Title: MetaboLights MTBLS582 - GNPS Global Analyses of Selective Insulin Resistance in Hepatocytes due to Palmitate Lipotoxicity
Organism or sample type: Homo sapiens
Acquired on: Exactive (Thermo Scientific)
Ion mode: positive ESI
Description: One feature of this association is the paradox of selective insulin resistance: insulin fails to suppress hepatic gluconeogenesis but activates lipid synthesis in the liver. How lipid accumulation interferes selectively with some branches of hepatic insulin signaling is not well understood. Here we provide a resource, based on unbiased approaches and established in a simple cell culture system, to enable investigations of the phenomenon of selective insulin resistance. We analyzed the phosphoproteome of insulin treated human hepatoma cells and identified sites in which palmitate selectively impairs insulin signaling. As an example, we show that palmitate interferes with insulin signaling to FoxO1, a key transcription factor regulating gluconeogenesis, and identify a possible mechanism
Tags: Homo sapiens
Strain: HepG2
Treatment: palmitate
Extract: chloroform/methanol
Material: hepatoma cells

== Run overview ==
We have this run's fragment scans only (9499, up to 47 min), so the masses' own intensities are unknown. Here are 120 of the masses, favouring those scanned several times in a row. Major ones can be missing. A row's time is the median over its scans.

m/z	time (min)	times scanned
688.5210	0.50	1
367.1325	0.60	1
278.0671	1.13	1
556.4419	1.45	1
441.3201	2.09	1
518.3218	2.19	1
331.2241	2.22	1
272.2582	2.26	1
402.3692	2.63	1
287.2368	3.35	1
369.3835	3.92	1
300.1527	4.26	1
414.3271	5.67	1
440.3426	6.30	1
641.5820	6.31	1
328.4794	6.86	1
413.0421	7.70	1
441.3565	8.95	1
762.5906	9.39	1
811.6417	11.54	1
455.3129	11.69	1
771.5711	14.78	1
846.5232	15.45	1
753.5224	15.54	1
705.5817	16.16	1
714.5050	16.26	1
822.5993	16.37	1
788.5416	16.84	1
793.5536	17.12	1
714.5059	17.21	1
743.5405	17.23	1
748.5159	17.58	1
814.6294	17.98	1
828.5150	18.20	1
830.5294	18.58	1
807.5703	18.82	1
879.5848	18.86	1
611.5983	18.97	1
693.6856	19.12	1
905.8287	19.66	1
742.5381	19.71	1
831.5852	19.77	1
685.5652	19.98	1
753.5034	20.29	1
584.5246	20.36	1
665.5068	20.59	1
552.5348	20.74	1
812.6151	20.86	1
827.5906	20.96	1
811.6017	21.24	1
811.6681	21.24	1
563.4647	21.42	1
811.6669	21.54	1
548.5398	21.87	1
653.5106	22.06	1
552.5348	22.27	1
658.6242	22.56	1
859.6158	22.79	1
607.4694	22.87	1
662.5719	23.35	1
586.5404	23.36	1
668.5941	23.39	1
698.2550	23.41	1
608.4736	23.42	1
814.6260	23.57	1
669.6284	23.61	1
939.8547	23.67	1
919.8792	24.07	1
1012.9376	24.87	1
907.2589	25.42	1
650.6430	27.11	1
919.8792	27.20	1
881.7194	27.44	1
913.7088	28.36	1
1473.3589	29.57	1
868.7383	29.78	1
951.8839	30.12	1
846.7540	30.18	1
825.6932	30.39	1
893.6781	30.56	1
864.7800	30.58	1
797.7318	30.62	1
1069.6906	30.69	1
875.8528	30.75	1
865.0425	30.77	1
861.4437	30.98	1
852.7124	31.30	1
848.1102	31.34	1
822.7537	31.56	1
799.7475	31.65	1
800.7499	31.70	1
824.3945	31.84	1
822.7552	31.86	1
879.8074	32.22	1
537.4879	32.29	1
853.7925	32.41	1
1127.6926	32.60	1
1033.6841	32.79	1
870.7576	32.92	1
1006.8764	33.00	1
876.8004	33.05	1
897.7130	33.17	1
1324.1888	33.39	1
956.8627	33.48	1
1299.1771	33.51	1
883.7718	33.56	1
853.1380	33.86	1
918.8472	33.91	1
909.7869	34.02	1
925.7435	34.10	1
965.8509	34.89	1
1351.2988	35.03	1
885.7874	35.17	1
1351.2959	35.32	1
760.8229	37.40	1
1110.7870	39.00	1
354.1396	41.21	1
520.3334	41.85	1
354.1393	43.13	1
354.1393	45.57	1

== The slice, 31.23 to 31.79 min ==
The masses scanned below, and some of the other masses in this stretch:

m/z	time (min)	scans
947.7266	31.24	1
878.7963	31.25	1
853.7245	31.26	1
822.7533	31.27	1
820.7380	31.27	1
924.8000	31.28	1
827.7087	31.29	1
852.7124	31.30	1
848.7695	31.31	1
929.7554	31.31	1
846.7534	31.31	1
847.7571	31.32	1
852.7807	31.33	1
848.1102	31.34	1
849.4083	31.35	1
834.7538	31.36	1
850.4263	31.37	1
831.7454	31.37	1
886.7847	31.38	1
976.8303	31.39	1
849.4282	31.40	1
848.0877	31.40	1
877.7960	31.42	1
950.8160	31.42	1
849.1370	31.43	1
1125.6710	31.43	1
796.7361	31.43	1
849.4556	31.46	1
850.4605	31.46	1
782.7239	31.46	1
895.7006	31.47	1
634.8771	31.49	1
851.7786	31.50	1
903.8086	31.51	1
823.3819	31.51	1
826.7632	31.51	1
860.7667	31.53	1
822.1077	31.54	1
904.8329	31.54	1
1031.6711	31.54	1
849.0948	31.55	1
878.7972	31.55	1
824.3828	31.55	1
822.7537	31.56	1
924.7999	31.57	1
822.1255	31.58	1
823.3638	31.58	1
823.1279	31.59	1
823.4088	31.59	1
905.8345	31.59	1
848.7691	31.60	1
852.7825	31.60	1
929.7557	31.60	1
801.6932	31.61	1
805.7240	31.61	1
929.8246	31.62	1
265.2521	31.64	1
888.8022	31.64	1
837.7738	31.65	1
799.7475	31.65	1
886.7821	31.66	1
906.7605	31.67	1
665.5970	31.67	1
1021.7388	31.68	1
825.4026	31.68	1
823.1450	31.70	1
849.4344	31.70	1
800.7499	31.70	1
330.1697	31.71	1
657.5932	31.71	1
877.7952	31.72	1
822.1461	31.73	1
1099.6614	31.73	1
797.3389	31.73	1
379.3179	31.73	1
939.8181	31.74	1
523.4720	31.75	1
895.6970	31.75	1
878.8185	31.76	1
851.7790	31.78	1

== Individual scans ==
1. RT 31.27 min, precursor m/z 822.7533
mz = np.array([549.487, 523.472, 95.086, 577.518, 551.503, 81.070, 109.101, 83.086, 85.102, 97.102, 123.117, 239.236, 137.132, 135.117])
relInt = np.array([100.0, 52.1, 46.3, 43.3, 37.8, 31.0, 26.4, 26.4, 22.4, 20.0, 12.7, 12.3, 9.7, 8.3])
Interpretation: [M+NH4]+ of TG 48:1, C51H96O6 (rule-based lipid annotation).
Peak assignments: m/z 81.070 C6H9+ | m/z 83.086 C6H11+ | m/z 85.102 C6H13+ | m/z 95.086 C7H11+ | m/z 97.102 C7H13+ | m/z 109.101 C8H13+ | m/z 123.117 C9H15+ | m/z 135.117 C10H15+ | m/z 137.132 C10H17+ | m/z 523.472 C33H63O4+

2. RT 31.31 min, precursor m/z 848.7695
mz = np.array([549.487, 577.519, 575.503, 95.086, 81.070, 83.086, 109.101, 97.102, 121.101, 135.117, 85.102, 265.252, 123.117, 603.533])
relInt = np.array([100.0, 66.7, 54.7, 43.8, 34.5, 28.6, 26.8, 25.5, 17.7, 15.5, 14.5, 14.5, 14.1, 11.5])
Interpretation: [M+NH4]+ of TG 50:2, C53H98O6 (rule-based lipid annotation). Sum composition; the individual chains are not resolved.
Peak assignments: m/z 81.070 C6H9+ | m/z 83.086 C6H11+ | m/z 85.102 C6H13+ | m/z 95.086 C7H11+ | m/z 97.102 C7H13+ | m/z 109.101 C8H13+ | m/z 121.101 C9H13+ | m/z 123.117 C9H15+ | m/z 135.117 C10H15+

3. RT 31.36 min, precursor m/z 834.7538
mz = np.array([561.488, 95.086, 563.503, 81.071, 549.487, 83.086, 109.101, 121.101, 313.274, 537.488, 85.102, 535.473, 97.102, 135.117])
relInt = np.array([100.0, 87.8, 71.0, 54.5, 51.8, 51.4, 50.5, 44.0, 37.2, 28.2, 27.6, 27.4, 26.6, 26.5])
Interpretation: triacylglycerol; TG 49:2; C52H96O6; [M+NH4]+. Only the total of carbons and double bonds is known.
Peak assignments: m/z 81.071 C6H9+ | m/z 83.086 C6H11+ | m/z 85.102 C6H13+ | m/z 95.086 C7H11+ | m/z 97.102 C7H13+ | m/z 109.101 C8H13+ | m/z 121.101 C9H13+ | m/z 135.117 C10H15+ | m/z 313.274 C19H37O3+ | m/z 535.473 C34H63O4+ | m/z 537.488 C34H65O4+

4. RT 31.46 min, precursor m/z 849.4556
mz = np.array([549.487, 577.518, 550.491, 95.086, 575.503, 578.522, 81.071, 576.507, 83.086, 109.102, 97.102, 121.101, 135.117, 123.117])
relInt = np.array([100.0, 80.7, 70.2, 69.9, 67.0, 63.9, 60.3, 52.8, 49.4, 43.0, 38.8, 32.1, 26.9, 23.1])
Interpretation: Fragments with one fitting formula: 123.117 C9H15+, 121.101 C9H13+, 109.102 C8H13+, 97.102 C7H13+, 95.086 C7H11+, 83.086 C6H11+, 81.071 C6H9+. Formula: undetermined. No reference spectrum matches.

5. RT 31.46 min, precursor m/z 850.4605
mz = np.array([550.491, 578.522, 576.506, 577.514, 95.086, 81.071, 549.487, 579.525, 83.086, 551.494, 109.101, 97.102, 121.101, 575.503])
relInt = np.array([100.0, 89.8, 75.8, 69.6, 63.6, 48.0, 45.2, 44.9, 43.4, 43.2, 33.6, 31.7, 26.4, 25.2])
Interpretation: Fragments with one fitting formula: 121.101 C9H13+, 109.101 C8H13+, 97.102 C7H13+, 95.086 C7H11+, 83.086 C6H11+, 81.071 C6H9+. Formula: undetermined. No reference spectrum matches.

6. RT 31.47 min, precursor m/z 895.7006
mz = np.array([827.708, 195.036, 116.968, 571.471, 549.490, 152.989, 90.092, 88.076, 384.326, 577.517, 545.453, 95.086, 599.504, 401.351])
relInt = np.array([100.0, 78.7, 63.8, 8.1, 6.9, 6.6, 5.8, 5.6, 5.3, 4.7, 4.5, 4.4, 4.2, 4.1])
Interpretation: Fragments with one fitting formula: 90.092 C4H12NO+, 88.076 C4H10NO+. Formula: undetermined. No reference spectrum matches.

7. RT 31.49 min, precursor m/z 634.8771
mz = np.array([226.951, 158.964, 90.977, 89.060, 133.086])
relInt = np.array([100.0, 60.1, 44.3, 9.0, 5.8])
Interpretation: Likely salt cluster ion. (p = 0.80)

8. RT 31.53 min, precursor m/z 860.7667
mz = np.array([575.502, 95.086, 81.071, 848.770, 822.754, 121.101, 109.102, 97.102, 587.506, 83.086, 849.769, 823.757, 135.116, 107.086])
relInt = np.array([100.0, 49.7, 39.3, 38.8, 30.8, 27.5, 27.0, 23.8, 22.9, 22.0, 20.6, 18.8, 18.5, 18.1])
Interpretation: Level 3: TG 51:3 | C54H98O6 | [M+NH4]+.
Peak assignments: m/z 81.071 C6H9+ | m/z 83.086 C6H11+ | m/z 95.086 C7H11+ | m/z 97.102 C7H13+ | m/z 107.086 C8H11+ | m/z 109.102 C8H13+ | m/z 121.101 C9H13+ | m/z 135.116 C10H15+ | m/z 587.506 C38H67O4+

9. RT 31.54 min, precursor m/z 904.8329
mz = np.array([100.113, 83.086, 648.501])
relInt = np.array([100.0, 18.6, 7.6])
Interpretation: Ion formula C57H110NO6+; adduct and structure open. This scan alone may not settle the call. (p = 0.91).
Peak assignments: m/z 83.086 C6H11+

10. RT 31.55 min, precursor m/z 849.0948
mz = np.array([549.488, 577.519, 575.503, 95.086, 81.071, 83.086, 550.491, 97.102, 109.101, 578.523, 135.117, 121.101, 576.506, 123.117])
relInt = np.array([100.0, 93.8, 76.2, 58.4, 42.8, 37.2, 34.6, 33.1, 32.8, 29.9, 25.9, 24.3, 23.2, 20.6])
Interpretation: Fragments with one fitting formula: 123.117 C9H15+, 121.101 C9H13+, 109.101 C8H13+, 97.102 C7H13+, 95.086 C7H11+, 83.086 C6H11+, 81.071 C6H9+. Formula: undetermined. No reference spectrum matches.

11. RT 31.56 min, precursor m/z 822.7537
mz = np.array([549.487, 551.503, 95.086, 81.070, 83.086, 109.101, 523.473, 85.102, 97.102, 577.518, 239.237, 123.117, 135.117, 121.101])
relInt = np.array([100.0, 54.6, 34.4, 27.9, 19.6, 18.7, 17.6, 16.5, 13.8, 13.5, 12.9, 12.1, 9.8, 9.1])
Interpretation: Level 3: TG 48:1 | C51H96O6 | [M+NH4]+.
Peak assignments: m/z 81.070 C6H9+ | m/z 83.086 C6H11+ | m/z 85.102 C6H13+ | m/z 95.086 C7H11+ | m/z 97.102 C7H13+ | m/z 109.101 C8H13+ | m/z 121.101 C9H13+ | m/z 123.117 C9H15+ | m/z 135.117 C10H15+ | m/z 523.473 C33H63O4+

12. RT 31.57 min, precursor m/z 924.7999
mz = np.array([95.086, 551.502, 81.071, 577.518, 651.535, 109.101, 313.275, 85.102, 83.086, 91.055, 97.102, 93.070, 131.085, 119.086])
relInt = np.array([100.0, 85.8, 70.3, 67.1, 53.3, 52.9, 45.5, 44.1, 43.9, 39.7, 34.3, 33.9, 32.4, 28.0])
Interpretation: Lipid: TG 56:6 (C59H102O6, [M+NH4]+). Only the total of carbons and double bonds is known.
Peak assignments: m/z 81.071 C6H9+ | m/z 83.086 C6H11+ | m/z 85.102 C6H13+ | m/z 91.055 C7H7+ | m/z 93.070 C7H9+ | m/z 95.086 C7H11+ | m/z 97.102 C7H13+ | m/z 109.101 C8H13+ | m/z 119.086 C9H11+ | m/z 131.085 C10H11+ | m/z 313.275 C19H37O3+ | m/z 651.535 C43H71O4+

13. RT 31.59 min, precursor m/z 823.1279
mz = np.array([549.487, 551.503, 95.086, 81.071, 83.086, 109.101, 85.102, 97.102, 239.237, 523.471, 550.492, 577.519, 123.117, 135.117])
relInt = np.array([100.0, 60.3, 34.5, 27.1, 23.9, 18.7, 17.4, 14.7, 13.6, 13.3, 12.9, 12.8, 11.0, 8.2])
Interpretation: Fragments with one fitting formula: 135.117 C10H15+, 123.117 C9H15+, 109.101 C8H13+, 97.102 C7H13+, 95.086 C7H11+, 85.102 C6H13+, 83.086 C6H11+, 81.071 C6H9+. Formula: undetermined. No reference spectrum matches.

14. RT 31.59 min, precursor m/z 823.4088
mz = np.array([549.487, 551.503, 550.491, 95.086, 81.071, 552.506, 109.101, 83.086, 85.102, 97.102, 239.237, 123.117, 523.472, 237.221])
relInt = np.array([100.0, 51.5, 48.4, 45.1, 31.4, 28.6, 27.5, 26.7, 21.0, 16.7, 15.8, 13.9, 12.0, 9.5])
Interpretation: Fragments with one fitting formula: 123.117 C9H15+, 109.101 C8H13+, 97.102 C7H13+, 95.086 C7H11+, 85.102 C6H13+, 83.086 C6H11+, 81.071 C6H9+. Formula: undetermined. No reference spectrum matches.

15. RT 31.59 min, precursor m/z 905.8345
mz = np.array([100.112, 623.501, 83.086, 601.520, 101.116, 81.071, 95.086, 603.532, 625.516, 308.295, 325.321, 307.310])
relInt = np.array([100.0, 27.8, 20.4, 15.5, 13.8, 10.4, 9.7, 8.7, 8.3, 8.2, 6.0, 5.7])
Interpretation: Tentative composition C57H110NO6+. The selected precursor is its M+1 isotope peak. (p = 0.85)

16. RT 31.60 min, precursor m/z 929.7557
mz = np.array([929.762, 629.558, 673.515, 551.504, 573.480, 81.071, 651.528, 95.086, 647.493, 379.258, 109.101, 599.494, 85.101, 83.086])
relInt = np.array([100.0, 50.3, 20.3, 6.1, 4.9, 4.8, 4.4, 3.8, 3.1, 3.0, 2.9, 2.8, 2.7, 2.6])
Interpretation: Comes out with scan 12, and together they fit one molecule, C59H102O6, as [M+NH4]+ there and [M+Na]+ here. That would make the ion C59H102NaO6+.

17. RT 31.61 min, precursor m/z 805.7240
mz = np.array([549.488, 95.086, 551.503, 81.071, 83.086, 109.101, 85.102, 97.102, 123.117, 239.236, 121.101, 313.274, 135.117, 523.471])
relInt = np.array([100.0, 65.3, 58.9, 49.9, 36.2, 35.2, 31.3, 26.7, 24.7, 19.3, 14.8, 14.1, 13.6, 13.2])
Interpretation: Elutes with scan 11, and together they fit one molecule, C51H96O6, as [M+NH4]+ there and [M+H]+ here. The ion is then C51H97O6+.
Peak assignments: m/z 81.071 C6H9+ | m/z 83.086 C6H11+ | m/z 85.102 C6H13+ | m/z 95.086 C7H11+ | m/z 97.102 C7H13+ | m/z 109.101 C8H13+ | m/z 121.101 C9H13+ | m/z 123.117 C9H15+ | m/z 135.117 C10H15+

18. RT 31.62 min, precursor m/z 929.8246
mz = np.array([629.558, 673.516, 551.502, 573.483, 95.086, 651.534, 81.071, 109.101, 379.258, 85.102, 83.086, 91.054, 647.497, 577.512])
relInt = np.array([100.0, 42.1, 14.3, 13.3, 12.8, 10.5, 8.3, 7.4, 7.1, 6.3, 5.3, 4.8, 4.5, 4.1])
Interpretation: Tentative composition C58H109N2O6+. Another ion of the same compound would help confirm this.

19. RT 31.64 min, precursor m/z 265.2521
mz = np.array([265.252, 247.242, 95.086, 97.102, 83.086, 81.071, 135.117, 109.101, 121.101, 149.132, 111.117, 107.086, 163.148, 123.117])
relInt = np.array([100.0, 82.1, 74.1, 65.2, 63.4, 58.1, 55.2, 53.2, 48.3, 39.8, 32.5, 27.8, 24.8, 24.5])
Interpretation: Ion formula C18H33O+; adduct and structure open. (p = 1.00). Class: Fatty Acyls.
Peak assignments: m/z 81.071 C6H9+ loss of C12H24O | m/z 83.086 C6H11+ loss of C12H22O | m/z 95.086 C7H11+ loss of C11H22O | m/z 97.102 C7H13+ loss of C11H20O | m/z 107.086 C8H11+ loss of C10H22O | m/z 109.101 C8H13+ loss of C10H20O | m/z 111.117 C8H15+ loss of C10H18O | m/z 121.101 C9H13+ loss of C9H20O | m/z 123.117 C9H15+ loss of C9H18O | m/z 135.117 C10H15+ loss of C8H18O | m/z 149.132 C11H17+ loss of C7H16O | m/z 163.148 C12H19+ loss of C6H14O | m/z 265.252 C18H33O+ precursor

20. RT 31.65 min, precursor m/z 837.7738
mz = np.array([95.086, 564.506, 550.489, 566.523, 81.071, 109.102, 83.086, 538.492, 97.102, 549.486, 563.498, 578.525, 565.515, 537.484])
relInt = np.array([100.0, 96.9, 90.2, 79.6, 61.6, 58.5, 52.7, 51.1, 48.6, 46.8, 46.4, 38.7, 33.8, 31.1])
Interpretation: Tentative composition C52H102NO6+. The selected precursor is its M+1 isotope peak.

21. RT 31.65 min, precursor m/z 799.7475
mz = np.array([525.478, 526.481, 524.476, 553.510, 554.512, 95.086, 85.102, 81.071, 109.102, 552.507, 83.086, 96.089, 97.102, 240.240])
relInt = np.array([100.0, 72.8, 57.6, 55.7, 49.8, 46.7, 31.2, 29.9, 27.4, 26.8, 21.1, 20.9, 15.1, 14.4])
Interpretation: Fragments with one fitting formula: 109.102 C8H13+, 97.102 C7H13+, 95.086 C7H11+, 85.102 C6H13+, 83.086 C6H11+, 81.071 C6H9+. Formula: undetermined. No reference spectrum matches.

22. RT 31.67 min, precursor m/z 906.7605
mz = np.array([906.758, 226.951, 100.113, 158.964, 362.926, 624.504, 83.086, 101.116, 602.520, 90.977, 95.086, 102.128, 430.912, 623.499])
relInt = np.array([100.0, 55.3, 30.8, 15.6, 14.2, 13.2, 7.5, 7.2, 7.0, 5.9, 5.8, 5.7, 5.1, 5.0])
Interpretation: Fragments with one fitting formula: 102.128 C6H16N+, 100.113 C6H14N+, 95.086 C7H11+, 83.086 C6H11+. Formula: undetermined. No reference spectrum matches.

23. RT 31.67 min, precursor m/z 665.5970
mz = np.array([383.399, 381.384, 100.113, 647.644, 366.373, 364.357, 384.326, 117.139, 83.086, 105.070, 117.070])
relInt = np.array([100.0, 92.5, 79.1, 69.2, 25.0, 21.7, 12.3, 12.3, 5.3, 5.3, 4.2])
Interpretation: Fragments with one fitting formula: 117.139 C6H17N2+, 105.070 C8H9+, 100.113 C6H14N+, 83.086 C6H11+. Formula: undetermined. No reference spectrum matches.

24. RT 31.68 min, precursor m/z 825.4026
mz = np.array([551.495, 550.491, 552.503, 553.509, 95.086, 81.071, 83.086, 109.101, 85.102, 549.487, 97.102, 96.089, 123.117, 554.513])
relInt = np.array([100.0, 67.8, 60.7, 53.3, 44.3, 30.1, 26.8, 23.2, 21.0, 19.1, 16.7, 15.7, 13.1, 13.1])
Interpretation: Fragments with one fitting formula: 123.117 C9H15+, 109.101 C8H13+, 97.102 C7H13+, 95.086 C7H11+, 85.102 C6H13+, 83.086 C6H11+, 81.071 C6H9+. Formula: undetermined. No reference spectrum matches.

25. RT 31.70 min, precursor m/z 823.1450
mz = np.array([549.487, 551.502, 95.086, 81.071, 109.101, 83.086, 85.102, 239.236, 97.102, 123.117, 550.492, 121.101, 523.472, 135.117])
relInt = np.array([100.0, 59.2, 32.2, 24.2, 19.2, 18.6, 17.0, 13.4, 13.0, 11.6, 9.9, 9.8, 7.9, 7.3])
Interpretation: Fragments with one fitting formula: 123.117 C9H15+, 121.101 C9H13+, 109.101 C8H13+, 97.102 C7H13+, 95.086 C7H11+, 85.102 C6H13+, 83.086 C6H11+, 81.071 C6H9+. Formula: undetermined. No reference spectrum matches.

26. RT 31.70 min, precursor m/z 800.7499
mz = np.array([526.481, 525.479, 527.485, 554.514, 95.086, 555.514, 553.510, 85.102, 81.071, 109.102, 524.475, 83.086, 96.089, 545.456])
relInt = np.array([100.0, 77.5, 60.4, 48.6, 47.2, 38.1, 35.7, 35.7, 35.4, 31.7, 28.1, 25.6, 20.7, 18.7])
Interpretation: Fragments with one fitting formula: 109.102 C8H13+, 95.086 C7H11+, 85.102 C6H13+, 83.086 C6H11+, 81.071 C6H9+. Formula: undetermined. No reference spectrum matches.

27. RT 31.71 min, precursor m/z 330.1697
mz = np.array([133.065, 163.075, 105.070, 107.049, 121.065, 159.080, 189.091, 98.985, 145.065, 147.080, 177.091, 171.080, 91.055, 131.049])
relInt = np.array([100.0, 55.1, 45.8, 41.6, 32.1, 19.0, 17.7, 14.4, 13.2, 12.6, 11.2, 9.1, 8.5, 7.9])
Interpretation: Tentatively c1cc(OCC2CO2)ccc1Cc1ccc(OCC2CO2)cc1 or a related isomer (C19H20O4, [M+NH4]+). (p = 0.57). Class: Benzene and substituted derivatives.
Chance of each structure for C19H20O4 [M+NH4]+: c1cc(OCC2CO2)ccc1Cc1ccc(OCC2CO2)cc1: 18% | c1ccc(OCC2CO2)c(Cc2ccccc2OCC2CO2)c1: 12% | c1ccc(OCC2CO2)c(Cc2ccc(OCC3CO3)cc2)c1: 7% | none of these: 63%
Peak assignments: m/z 91.055 C7H7+ | m/z 105.070 C8H9+ | m/z 107.049 C7H7O+ | m/z 121.065 C8H9O+ | m/z 131.049 C9H7O+ loss of C10H17NO3 | m/z 133.065 C9H9O+ loss of C10H15NO3 | m/z 145.065 C10H9O+ loss of C9H15NO3 | m/z 147.080 C10H11O+ loss of C9H13NO3 | m/z 159.080 C11H11O+ loss of C8H13NO3 | m/z 163.075 C10H11O2+ loss of C9H13NO2 | m/z 171.080 C12H11O+ loss of C7H13NO3 | m/z 177.091 C11H13O2+ loss of C8H11NO2 | m/z 189.091 C12H13O2+ loss of C7H11NO2

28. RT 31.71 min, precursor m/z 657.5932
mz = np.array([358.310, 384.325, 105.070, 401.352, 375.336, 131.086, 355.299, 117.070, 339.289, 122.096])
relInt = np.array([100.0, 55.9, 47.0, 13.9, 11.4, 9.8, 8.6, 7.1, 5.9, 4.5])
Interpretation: Tentative composition C42H77N2O3+.

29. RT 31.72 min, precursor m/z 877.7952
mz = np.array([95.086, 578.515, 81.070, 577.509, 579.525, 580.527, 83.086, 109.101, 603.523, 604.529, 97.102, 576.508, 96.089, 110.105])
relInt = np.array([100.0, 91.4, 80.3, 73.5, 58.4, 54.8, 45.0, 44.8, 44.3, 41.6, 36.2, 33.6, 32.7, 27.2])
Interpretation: Tentative composition C54H105N2O6+. Another ion of the same compound would help confirm this. (p = 0.79).
Peak assignments: m/z 81.070 C6H9+ | m/z 83.086 C6H11+ | m/z 95.086 C7H11+ | m/z 97.102 C7H13+ | m/z 109.101 C8H13+ | m/z 577.509 C36H67NO4+• | m/z 578.515 C36H68NO4+ | m/z 603.523 C38H69NO4+•

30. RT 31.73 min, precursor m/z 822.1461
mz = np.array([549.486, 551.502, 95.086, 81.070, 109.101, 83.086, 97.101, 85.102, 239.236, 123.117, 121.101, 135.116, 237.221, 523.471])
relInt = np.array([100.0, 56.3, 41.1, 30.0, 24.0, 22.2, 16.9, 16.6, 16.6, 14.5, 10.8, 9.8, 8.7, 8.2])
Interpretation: Fragments with one fitting formula: 109.101 C8H13+, 97.101 C7H13+, 95.086 C7H11+, 85.102 C6H13+, 83.086 C6H11+, 81.070 C6H9+. Formula: undetermined. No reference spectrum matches.

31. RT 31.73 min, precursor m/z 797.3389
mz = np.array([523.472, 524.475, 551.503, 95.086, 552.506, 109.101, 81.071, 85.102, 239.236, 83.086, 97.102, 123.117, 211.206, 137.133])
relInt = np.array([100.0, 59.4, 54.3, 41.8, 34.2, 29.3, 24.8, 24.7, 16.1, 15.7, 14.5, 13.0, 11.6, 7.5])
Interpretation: Fragments with one fitting formula: 137.133 C10H17+, 123.117 C9H15+, 109.101 C8H13+, 97.102 C7H13+, 95.086 C7H11+, 85.102 C6H13+, 83.086 C6H11+, 81.071 C6H9+. Formula: undetermined. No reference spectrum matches.

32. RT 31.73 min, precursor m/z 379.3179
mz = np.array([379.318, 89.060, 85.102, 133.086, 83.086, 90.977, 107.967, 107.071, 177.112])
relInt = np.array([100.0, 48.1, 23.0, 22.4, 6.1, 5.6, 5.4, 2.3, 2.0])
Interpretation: Tentative composition C22H44NaO3+. (p = 0.59).
Peak assignments: m/z 83.086 C6H11+ | m/z 85.102 C6H13+ | m/z 107.071 C4H11O3+ | m/z 379.318 C22H44NaO3+ precursor

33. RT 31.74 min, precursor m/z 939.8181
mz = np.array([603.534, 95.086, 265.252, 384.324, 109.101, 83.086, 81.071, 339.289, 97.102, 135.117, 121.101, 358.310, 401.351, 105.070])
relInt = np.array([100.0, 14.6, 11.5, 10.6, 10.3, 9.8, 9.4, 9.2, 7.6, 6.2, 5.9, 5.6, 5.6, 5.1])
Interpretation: Fragments with one fitting formula: 121.101 C9H13+, 109.101 C8H13+, 105.070 C8H9+, 97.102 C7H13+, 95.086 C7H11+, 83.086 C6H11+, 81.071 C6H9+. Formula: undetermined. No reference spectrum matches.

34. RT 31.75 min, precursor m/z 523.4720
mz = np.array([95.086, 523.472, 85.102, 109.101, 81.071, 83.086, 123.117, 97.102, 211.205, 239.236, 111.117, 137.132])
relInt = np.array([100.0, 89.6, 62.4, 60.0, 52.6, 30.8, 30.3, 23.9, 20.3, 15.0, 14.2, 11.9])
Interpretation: Tentative composition C33H63O4+. (p = 0.66).
Peak assignments: m/z 81.071 C6H9+ | m/z 83.086 C6H11+ | m/z 85.102 C6H13+ | m/z 95.086 C7H11+ | m/z 97.102 C7H13+ | m/z 109.101 C8H13+ | m/z 111.117 C8H15+ | m/z 123.117 C9H15+ | m/z 137.132 C10H17+ | m/z 523.472 C33H63O4+ precursor

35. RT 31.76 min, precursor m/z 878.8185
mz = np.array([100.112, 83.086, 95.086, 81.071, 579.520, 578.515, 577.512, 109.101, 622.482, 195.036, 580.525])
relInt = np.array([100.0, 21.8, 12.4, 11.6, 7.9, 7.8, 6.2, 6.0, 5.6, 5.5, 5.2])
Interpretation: Fragments with one fitting formula: 109.101 C8H13+, 100.112 C6H14N+, 95.086 C7H11+, 83.086 C6H11+, 81.071 C6H9+. Formula: undetermined. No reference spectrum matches.

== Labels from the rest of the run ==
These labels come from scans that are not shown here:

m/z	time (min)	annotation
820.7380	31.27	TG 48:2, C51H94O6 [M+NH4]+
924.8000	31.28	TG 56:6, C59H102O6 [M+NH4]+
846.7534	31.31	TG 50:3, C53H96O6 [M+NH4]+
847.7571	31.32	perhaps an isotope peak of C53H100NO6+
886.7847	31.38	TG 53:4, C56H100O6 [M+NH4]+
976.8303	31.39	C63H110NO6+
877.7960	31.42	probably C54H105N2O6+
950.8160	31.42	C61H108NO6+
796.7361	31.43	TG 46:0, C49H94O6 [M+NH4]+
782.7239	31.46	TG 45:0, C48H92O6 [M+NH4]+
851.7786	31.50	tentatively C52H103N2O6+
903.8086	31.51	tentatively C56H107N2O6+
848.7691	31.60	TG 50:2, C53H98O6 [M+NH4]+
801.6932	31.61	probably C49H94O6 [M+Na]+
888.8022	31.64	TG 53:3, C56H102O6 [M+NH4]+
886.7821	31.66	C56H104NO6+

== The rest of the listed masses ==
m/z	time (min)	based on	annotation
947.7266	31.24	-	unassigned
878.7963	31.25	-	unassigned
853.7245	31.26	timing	probably [M+Na]+ of the molecule that gives 848.7695 (TG 50:2)
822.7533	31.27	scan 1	TG 48:1, C51H96O6 [M+NH4]+
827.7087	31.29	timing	probably [M+Na]+ of the molecule that gives 822.7533 (TG 48:1)
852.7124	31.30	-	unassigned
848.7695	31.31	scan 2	TG 50:2, C53H98O6 [M+NH4]+
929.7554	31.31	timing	probably [M+Na]+ of the molecule that gives 924.8000 (TG 56:6)
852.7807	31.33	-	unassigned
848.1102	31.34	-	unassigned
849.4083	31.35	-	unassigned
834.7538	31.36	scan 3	TG 49:2, C52H96O6 [M+NH4]+
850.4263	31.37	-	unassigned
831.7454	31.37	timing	probably [M+H]+ of the molecule that gives 848.7695 (TG 50:2)
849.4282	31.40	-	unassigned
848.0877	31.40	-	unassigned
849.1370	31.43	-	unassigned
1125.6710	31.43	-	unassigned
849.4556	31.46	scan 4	unassigned
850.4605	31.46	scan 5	unassigned
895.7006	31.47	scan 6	unassigned
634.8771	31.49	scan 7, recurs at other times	probably a salt cluster ion (perhaps background, or a peak's tail)
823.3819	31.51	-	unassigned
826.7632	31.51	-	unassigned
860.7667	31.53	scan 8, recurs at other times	TG 51:3, C54H98O6 [M+NH4]+ (perhaps background, or a peak's tail)
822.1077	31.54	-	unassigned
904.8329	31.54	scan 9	probably C57H110NO6+
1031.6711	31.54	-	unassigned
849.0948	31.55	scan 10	unassigned
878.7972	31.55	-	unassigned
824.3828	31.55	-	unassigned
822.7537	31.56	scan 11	TG 48:1, C51H96O6 [M+NH4]+
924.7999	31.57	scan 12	TG 56:6, C59H102O6 [M+NH4]+
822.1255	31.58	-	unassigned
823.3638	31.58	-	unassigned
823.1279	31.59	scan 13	unassigned
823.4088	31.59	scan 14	unassigned
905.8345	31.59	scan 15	perhaps an isotope peak of C57H110NO6+
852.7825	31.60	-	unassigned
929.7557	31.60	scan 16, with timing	probably [M+Na]+ of the molecule that gives 924.7999 (TG 56:6)
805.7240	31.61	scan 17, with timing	probably [M+H]+ of the molecule that gives 822.7537 (TG 48:1)
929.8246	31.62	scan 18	tentatively C58H109N2O6+
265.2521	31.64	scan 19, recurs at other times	C18H33O+ (perhaps background, or a peak's tail)
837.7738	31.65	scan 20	perhaps an isotope peak of C52H102NO6+
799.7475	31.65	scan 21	unassigned
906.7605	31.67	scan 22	unassigned
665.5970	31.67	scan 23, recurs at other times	unassigned (perhaps background, or a peak's tail)
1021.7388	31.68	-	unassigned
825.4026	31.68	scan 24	unassigned
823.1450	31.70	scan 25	unassigned
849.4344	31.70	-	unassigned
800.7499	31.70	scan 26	unassigned
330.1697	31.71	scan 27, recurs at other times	tentatively c1cc(OCC2CO2)ccc1Cc1ccc(OCC2CO2)cc1 or an isomer, C19H20O4 [M+NH4]+, usually a lab contaminant (perhaps background, or a peak's tail)
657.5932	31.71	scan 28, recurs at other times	tentatively C42H77N2O3+ (perhaps background, or a peak's tail)
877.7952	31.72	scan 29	tentatively C54H105N2O6+
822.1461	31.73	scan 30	unassigned
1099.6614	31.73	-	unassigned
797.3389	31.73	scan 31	unassigned
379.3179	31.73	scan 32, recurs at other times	tentatively C22H44NaO3+ (perhaps background, or a peak's tail)
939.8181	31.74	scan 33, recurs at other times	unassigned (perhaps background, or a peak's tail)
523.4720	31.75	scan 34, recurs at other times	tentatively C33H63O4+ (perhaps background, or a peak's tail)
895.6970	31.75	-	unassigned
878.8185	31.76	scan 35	unassigned
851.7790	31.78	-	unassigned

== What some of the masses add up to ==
- At 31.27 min, 2 masses probably come from one molecule, TG 48:1 (C51H96O6): 822.7533 [M+NH4]+ and 827.7087 [M+Na]+.
- At 31.28 min, 2 masses probably come from one molecule, TG 56:6 (C59H102O6): 924.8000 [M+NH4]+ and 929.7554 [M+Na]+.
- At 31.31 min, 3 masses probably come from one molecule, TG 50:2 (C53H98O6): 848.7695 [M+NH4]+, 831.7454 [M+H]+ and 853.7245 [M+Na]+.
- At 31.56 min, 2 masses probably come from one molecule, TG 48:1 (C51H96O6): 822.7537 [M+NH4]+ and 805.7240 [M+H]+.
- At 31.57 min, 2 masses probably come from one molecule, TG 56:6 (C59H102O6): 924.7999 [M+NH4]+ and 929.7557 [M+Na]+.